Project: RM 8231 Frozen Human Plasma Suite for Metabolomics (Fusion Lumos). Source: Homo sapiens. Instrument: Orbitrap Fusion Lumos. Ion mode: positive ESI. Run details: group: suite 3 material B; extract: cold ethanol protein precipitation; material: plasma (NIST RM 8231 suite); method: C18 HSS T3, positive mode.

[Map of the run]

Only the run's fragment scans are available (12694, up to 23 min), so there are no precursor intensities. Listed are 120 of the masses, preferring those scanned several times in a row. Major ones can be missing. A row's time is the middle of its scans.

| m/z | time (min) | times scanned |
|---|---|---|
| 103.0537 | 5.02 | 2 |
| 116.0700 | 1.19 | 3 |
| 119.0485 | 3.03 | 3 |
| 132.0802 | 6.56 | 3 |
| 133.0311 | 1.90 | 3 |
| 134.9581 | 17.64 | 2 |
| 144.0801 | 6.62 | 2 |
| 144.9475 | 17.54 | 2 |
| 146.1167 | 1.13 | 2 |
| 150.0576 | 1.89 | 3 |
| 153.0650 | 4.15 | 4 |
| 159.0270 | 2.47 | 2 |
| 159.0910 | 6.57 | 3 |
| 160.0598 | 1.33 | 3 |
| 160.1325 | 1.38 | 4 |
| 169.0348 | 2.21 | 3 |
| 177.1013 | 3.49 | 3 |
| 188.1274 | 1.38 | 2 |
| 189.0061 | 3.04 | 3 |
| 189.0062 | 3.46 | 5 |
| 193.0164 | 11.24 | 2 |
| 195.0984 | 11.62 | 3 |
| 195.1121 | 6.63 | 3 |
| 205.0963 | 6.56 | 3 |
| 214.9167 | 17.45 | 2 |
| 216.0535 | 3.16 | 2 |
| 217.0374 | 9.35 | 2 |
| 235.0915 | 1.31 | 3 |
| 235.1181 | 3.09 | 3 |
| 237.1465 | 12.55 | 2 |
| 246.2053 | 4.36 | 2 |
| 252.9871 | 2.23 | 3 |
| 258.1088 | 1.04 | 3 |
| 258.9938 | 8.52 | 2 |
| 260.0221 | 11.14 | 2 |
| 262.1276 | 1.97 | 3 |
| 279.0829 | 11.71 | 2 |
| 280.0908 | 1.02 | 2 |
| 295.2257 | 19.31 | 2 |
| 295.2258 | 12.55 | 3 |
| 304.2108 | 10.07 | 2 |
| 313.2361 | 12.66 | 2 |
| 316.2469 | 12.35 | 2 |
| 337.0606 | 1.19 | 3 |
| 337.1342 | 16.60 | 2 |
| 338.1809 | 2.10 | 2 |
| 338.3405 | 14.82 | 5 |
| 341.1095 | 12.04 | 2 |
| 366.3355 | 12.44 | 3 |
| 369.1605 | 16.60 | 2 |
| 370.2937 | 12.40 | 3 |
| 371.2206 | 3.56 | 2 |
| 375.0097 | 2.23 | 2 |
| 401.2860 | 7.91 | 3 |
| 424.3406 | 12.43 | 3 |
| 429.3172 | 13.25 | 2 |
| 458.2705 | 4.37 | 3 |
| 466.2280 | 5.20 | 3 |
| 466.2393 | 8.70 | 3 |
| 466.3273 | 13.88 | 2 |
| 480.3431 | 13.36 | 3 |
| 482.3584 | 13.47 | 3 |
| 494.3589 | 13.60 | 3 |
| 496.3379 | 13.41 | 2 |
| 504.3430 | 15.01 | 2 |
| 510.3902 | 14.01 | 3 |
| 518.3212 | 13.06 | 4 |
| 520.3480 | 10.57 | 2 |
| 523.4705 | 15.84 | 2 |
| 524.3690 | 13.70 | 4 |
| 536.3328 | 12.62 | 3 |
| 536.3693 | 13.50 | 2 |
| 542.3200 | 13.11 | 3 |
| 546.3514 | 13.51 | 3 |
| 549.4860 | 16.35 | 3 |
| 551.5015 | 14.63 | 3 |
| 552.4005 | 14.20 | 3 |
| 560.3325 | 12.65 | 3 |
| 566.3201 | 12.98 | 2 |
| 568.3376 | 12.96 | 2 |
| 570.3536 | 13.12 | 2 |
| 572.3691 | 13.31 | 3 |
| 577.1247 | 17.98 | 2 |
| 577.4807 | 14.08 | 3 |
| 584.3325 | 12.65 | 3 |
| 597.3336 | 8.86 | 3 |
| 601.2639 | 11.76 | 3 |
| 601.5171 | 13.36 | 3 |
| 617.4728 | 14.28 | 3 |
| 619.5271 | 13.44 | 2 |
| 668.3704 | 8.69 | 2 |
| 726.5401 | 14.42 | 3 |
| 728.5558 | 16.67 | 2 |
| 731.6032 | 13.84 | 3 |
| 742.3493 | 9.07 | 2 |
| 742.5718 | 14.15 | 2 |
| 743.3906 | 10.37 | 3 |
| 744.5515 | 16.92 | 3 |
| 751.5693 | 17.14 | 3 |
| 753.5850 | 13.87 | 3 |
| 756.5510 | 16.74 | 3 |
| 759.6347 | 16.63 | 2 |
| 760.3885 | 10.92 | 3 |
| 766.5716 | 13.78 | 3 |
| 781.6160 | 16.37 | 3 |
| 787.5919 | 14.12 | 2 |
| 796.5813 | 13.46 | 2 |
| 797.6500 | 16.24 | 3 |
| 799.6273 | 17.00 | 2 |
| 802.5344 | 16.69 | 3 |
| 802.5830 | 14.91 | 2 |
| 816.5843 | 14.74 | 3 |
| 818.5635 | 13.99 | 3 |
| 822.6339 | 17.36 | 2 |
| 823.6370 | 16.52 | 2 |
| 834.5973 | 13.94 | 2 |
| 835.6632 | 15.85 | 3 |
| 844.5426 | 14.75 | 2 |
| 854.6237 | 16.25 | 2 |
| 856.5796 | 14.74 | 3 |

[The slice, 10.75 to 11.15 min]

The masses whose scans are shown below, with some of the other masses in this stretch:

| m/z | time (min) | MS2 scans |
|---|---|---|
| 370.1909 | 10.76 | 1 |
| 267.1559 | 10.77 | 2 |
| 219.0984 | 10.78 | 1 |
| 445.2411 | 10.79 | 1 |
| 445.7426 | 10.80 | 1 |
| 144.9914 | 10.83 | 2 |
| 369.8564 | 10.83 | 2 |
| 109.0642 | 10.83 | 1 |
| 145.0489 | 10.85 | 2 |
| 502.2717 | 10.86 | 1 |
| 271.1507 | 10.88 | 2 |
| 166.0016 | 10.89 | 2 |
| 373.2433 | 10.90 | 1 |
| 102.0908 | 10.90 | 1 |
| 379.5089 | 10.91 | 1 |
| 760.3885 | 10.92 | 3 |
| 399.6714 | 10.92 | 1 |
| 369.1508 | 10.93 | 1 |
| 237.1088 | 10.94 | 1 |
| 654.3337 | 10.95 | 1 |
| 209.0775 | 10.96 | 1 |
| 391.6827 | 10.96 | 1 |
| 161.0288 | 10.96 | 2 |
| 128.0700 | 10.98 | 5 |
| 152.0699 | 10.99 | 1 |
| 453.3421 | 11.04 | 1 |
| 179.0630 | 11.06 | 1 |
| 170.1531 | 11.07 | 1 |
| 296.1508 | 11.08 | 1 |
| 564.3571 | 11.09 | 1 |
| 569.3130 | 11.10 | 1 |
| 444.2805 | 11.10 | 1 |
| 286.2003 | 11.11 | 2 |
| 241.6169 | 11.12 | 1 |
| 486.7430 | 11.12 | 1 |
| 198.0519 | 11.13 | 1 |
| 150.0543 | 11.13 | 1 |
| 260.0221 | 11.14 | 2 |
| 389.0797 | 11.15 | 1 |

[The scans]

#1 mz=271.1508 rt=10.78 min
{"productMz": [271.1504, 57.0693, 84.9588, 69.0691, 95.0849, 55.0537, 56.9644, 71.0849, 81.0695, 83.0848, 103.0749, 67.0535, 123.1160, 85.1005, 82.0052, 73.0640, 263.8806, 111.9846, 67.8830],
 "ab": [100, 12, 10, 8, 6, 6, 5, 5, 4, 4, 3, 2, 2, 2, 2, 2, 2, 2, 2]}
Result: By mass alone: 103.0749 C5H11O2+, 95.0849 C7H11+, 85.1005 C6H13+, 83.0848 C6H11+, 81.0695 C6H9+, 73.0640 C4H9O+, 71.0849 C5H11+, 69.0691 C5H9+, 67.0535 C5H7+, 57.0693 C4H9+, 55.0537 C4H7+. No formula scored well. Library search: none.

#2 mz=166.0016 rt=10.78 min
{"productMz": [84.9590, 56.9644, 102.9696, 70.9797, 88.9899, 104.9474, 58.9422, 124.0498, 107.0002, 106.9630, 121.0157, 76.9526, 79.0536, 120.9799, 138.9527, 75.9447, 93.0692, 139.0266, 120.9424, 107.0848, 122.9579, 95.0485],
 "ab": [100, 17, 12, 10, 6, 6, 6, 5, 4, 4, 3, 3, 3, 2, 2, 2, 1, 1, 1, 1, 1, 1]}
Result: Reads as inorganic or metal-containing ion. (p = 0.80)

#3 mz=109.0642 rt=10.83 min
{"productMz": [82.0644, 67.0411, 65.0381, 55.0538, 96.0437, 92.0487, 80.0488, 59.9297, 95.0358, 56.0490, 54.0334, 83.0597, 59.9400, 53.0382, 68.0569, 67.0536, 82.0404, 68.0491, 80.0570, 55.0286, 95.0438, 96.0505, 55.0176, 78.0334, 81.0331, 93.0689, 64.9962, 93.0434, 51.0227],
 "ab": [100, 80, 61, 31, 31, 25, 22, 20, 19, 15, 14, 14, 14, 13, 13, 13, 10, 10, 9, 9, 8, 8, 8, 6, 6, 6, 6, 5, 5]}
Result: C7H9O+; most likely C7H8O as [M+H]+. No structure assigned. Much of the strong signal is not assigned to this ion.

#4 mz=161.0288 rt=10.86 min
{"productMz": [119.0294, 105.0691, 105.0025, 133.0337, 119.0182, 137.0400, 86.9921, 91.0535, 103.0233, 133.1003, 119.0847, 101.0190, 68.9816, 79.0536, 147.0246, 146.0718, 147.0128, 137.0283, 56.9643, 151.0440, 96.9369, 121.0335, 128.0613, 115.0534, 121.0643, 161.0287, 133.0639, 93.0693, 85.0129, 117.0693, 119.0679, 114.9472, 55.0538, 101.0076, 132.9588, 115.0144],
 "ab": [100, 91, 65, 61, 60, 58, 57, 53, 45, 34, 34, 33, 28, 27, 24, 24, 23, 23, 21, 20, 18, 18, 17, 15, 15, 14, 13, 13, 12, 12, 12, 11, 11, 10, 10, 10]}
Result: Precursor loses CO to 133.0337, C2H2O to 119.0182, C2H4O2 to 101.0076. By mass alone: 115.0534 C9H7+. No formula scored well. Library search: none.

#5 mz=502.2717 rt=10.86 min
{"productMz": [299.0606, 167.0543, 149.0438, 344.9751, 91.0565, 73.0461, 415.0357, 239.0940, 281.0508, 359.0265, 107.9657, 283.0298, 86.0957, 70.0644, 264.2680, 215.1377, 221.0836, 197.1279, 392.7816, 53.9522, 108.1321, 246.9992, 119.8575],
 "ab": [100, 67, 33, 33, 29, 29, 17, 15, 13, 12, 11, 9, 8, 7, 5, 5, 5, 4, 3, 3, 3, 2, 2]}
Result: By mass alone: 149.0438 C5H9O5+, 86.0957 C5H12N+, 70.0644 C4H8N+. No formula scored well. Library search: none.

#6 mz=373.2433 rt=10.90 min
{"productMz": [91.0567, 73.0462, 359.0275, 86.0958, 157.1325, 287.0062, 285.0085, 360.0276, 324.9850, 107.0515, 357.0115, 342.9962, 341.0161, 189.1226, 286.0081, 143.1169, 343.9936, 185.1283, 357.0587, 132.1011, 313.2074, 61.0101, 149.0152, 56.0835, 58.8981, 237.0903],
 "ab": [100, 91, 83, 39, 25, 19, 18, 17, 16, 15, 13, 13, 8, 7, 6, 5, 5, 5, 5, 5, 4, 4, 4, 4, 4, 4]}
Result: Reads as siloxane background ion. (p = 0.95)

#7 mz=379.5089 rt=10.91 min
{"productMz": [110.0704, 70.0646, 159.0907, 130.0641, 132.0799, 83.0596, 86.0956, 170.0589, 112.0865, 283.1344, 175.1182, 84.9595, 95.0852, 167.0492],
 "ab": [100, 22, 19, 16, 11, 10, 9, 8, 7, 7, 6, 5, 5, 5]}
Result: By mass alone: 159.0907 C10H11N2+, 132.0799 C9H10N+, 130.0641 C9H8N+, 112.0865 C5H10N3+, 110.0704 C5H8N3+, 86.0956 C5H12N+, 83.0596 C4H7N2+, 70.0646 C4H8N+. Commonly read as 159.0907 (tryptophan immonium), 130.0641 (indole methylene), 110.0704 (histidine immonium), though other structures fit. No formula scored well. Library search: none.

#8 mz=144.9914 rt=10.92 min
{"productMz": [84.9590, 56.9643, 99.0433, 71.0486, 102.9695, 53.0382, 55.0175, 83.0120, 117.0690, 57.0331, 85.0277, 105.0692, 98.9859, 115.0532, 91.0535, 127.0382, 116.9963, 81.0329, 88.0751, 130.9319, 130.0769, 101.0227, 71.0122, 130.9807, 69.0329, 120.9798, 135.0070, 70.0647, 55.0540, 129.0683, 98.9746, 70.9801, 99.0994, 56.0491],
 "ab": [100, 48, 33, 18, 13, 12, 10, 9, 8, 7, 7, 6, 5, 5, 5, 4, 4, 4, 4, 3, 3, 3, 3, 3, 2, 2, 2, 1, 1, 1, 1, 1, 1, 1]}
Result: By mass alone: 83.0120 C4H3O2+. No formula scored well. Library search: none.

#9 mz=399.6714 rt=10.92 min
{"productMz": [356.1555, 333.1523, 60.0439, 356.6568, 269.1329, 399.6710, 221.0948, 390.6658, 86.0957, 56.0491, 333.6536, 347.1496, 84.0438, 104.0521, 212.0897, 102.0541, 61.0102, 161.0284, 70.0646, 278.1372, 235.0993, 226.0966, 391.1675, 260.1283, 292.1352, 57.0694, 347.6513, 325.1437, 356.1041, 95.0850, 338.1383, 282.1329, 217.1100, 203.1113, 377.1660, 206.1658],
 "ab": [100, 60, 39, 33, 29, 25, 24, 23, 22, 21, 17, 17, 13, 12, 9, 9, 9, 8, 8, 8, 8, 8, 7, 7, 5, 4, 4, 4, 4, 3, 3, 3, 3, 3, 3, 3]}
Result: By mass alone: 102.0541 C4H8NO2+, 86.0957 C5H12N+, 84.0438 C4H6NO+, 70.0646 C4H8N+, 60.0439 C2H6NO+, 56.0491 C3H6N+. Commonly read as 86.0957 (leucine or isoleucine immonium), though other structures fit. No formula scored well. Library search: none.

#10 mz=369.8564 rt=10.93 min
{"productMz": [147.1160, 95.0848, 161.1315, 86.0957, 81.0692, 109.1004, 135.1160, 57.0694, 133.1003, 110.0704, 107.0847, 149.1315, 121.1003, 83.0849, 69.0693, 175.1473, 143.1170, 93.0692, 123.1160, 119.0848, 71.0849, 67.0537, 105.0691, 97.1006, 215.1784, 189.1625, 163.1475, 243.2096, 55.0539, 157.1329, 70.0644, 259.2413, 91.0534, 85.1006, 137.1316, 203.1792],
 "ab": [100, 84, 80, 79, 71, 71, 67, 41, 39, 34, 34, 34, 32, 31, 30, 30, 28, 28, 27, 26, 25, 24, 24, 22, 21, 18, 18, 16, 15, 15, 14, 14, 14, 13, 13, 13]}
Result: By mass alone: 161.1315 C12H17+, 157.1329 C8H17N2O+, 149.1315 C11H17+, 147.1160 C11H15+, 143.1170 C7H15N2O+, 137.1316 C10H17+, 135.1160 C10H15+, 133.1003 C10H13+, 123.1160 C9H15+, 121.1003 C9H13+, 119.0848 C9H11+, 110.0704 C5H8N3+, 109.1004 C8H13+, 107.0847 C8H11+, 105.0691 C8H9+, 97.1006 C7H13+, 95.0848 C7H11+, 93.0692 C7H9+, 91.0534 C7H7+, 86.0957 C5H12N+, 85.1006 C6H13+, 83.0849 C6H11+, 81.0692 C6H9+, 71.0849 C5H11+, 70.0644 C4H8N+, 69.0693 C5H9+, 67.0537 C5H7+, 57.0694 C4H9+, 55.0539 C4H7+. Commonly read as 110.0704 (histidine immonium), 86.0957 (leucine or isoleucine immonium), though other structures fit. No formula scored well. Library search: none.

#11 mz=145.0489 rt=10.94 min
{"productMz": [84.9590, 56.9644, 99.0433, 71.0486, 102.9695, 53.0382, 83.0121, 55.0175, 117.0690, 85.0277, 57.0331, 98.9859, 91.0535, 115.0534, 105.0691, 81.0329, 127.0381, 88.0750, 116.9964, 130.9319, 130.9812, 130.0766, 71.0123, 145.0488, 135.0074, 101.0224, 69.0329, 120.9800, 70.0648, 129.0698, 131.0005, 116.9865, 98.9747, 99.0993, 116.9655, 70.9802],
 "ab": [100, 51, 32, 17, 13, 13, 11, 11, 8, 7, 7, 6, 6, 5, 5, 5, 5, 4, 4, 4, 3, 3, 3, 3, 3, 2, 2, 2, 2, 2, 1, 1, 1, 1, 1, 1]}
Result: Composition C6H9O4+; not identified further. Much of the strong signal is not assigned to this ion.

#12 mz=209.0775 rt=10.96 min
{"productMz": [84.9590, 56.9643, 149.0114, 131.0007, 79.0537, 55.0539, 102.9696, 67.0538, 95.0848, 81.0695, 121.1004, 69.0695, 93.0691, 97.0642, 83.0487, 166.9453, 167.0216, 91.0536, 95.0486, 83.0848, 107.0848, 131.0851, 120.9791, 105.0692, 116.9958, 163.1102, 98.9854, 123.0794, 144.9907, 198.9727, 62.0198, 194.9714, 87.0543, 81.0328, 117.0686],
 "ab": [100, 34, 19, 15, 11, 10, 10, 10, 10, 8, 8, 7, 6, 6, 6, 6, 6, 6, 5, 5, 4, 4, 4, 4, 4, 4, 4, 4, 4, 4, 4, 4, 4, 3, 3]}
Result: Composition C9H14NaO4+; not identified further. This ion alone may not settle the call. Much of the strong signal is not assigned to this ion.

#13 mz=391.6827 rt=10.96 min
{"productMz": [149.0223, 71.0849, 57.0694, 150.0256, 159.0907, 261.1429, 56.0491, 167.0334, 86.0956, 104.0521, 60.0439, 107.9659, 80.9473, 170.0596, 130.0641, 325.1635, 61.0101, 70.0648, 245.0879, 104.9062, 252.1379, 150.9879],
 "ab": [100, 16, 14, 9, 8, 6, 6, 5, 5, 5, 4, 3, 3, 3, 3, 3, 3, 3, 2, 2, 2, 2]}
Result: By mass alone: 159.0907 C10H11N2+, 71.0849 C5H11+, 57.0694 C4H9+, 56.0491 C3H6N+. No formula scored well. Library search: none.

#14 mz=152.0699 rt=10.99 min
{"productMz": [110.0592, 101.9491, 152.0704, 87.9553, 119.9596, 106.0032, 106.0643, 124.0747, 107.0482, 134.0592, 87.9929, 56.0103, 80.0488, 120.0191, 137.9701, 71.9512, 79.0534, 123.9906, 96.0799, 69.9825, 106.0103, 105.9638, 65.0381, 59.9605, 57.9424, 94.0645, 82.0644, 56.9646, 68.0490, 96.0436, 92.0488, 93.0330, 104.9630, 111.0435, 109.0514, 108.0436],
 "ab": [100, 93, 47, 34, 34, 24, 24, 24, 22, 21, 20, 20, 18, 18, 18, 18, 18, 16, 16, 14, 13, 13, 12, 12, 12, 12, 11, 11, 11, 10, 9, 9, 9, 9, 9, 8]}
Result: Precursor loses CO to 124.0747, C2H2O to 110.0592, CH3NO to 107.0482, CH2O2 to 106.0643. By mass alone: 124.0747 C7H10NO+, 111.0435 C6H7O2+, 110.0592 C6H8NO+, 108.0436 C6H6NO+, 107.0482 C7H7O+, 106.0643 C7H8N+, 96.0799 C6H10N+, 96.0436 C5H6NO+, 94.0645 C6H8N+, 93.0330 C6H5O+, 92.0488 C6H6N+, 82.0644 C5H8N+, 80.0488 C5H6N+, 79.0534 C6H7+, 68.0490 C4H6N+, 65.0381 C5H5+. No formula scored well. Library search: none.

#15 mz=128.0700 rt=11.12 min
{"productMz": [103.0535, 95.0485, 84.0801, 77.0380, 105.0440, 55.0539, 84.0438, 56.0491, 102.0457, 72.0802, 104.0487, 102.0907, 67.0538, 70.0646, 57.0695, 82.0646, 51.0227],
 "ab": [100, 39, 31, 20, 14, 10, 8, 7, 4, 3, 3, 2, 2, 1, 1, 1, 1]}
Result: Composition C6H10NO2+; not identified further. Much of the strong signal is not assigned to this ion.

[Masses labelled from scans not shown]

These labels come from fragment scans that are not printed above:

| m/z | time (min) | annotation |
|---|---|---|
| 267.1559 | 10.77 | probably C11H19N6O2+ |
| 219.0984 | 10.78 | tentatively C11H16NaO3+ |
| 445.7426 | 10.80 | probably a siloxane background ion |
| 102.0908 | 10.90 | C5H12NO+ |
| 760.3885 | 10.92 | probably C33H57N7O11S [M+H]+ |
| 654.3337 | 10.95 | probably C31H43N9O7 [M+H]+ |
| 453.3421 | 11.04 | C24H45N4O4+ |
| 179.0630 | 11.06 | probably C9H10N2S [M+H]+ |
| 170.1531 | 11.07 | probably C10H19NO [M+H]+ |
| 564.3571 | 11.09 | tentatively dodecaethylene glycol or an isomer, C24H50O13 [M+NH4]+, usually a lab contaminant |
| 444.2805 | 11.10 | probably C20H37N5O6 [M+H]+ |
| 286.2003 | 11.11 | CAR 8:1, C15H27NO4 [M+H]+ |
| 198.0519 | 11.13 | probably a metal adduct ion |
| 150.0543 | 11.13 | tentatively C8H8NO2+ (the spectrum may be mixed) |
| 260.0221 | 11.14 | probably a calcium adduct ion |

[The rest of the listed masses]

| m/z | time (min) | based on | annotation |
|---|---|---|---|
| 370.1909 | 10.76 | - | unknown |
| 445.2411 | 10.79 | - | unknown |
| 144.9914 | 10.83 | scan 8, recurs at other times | unknown (perhaps background, or a peak's tail) |
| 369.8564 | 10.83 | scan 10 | unknown |
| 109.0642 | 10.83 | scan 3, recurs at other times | probably C7H8O [M+H]+ (the spectrum may be mixed) (perhaps background, or a peak's tail) |
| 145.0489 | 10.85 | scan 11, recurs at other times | probably C6H9O4+ (the spectrum may be mixed) (perhaps background, or a peak's tail) |
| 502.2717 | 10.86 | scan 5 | unknown |
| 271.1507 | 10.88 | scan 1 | unknown |
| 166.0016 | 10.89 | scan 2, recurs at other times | probably an inorganic or metal-containing ion (perhaps background, or a peak's tail) |
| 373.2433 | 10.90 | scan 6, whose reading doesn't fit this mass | unknown |
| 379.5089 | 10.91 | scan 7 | unknown |
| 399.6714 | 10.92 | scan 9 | unknown |
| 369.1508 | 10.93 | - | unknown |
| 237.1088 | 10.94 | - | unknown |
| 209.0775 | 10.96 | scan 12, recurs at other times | probably C9H14NaO4+ (the spectrum may be mixed) (perhaps background, or a peak's tail) |
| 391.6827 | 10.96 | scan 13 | unknown |
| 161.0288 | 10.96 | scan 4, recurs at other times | unknown (perhaps background, or a peak's tail) |
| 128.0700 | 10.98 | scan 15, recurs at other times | probably C6H10NO2+ (the spectrum may be mixed) (perhaps background, or a peak's tail) |
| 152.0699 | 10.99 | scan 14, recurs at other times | unknown (perhaps background, or a peak's tail) |
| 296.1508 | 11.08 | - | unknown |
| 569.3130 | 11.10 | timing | probably [M+Na]+ of the molecule that gives 564.3571 (tentatively dodecaethylene glycol or an isomer), usually a lab contaminant |
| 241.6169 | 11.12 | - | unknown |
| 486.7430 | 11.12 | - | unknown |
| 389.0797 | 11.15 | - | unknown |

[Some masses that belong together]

- At 11.09 min, 2 masses probably come from one molecule, tentatively dodecaethylene glycol or an isomer (C24H50O13), usually a lab contaminant: 564.3571 [M+NH4]+ and 569.3130 [M+Na]+.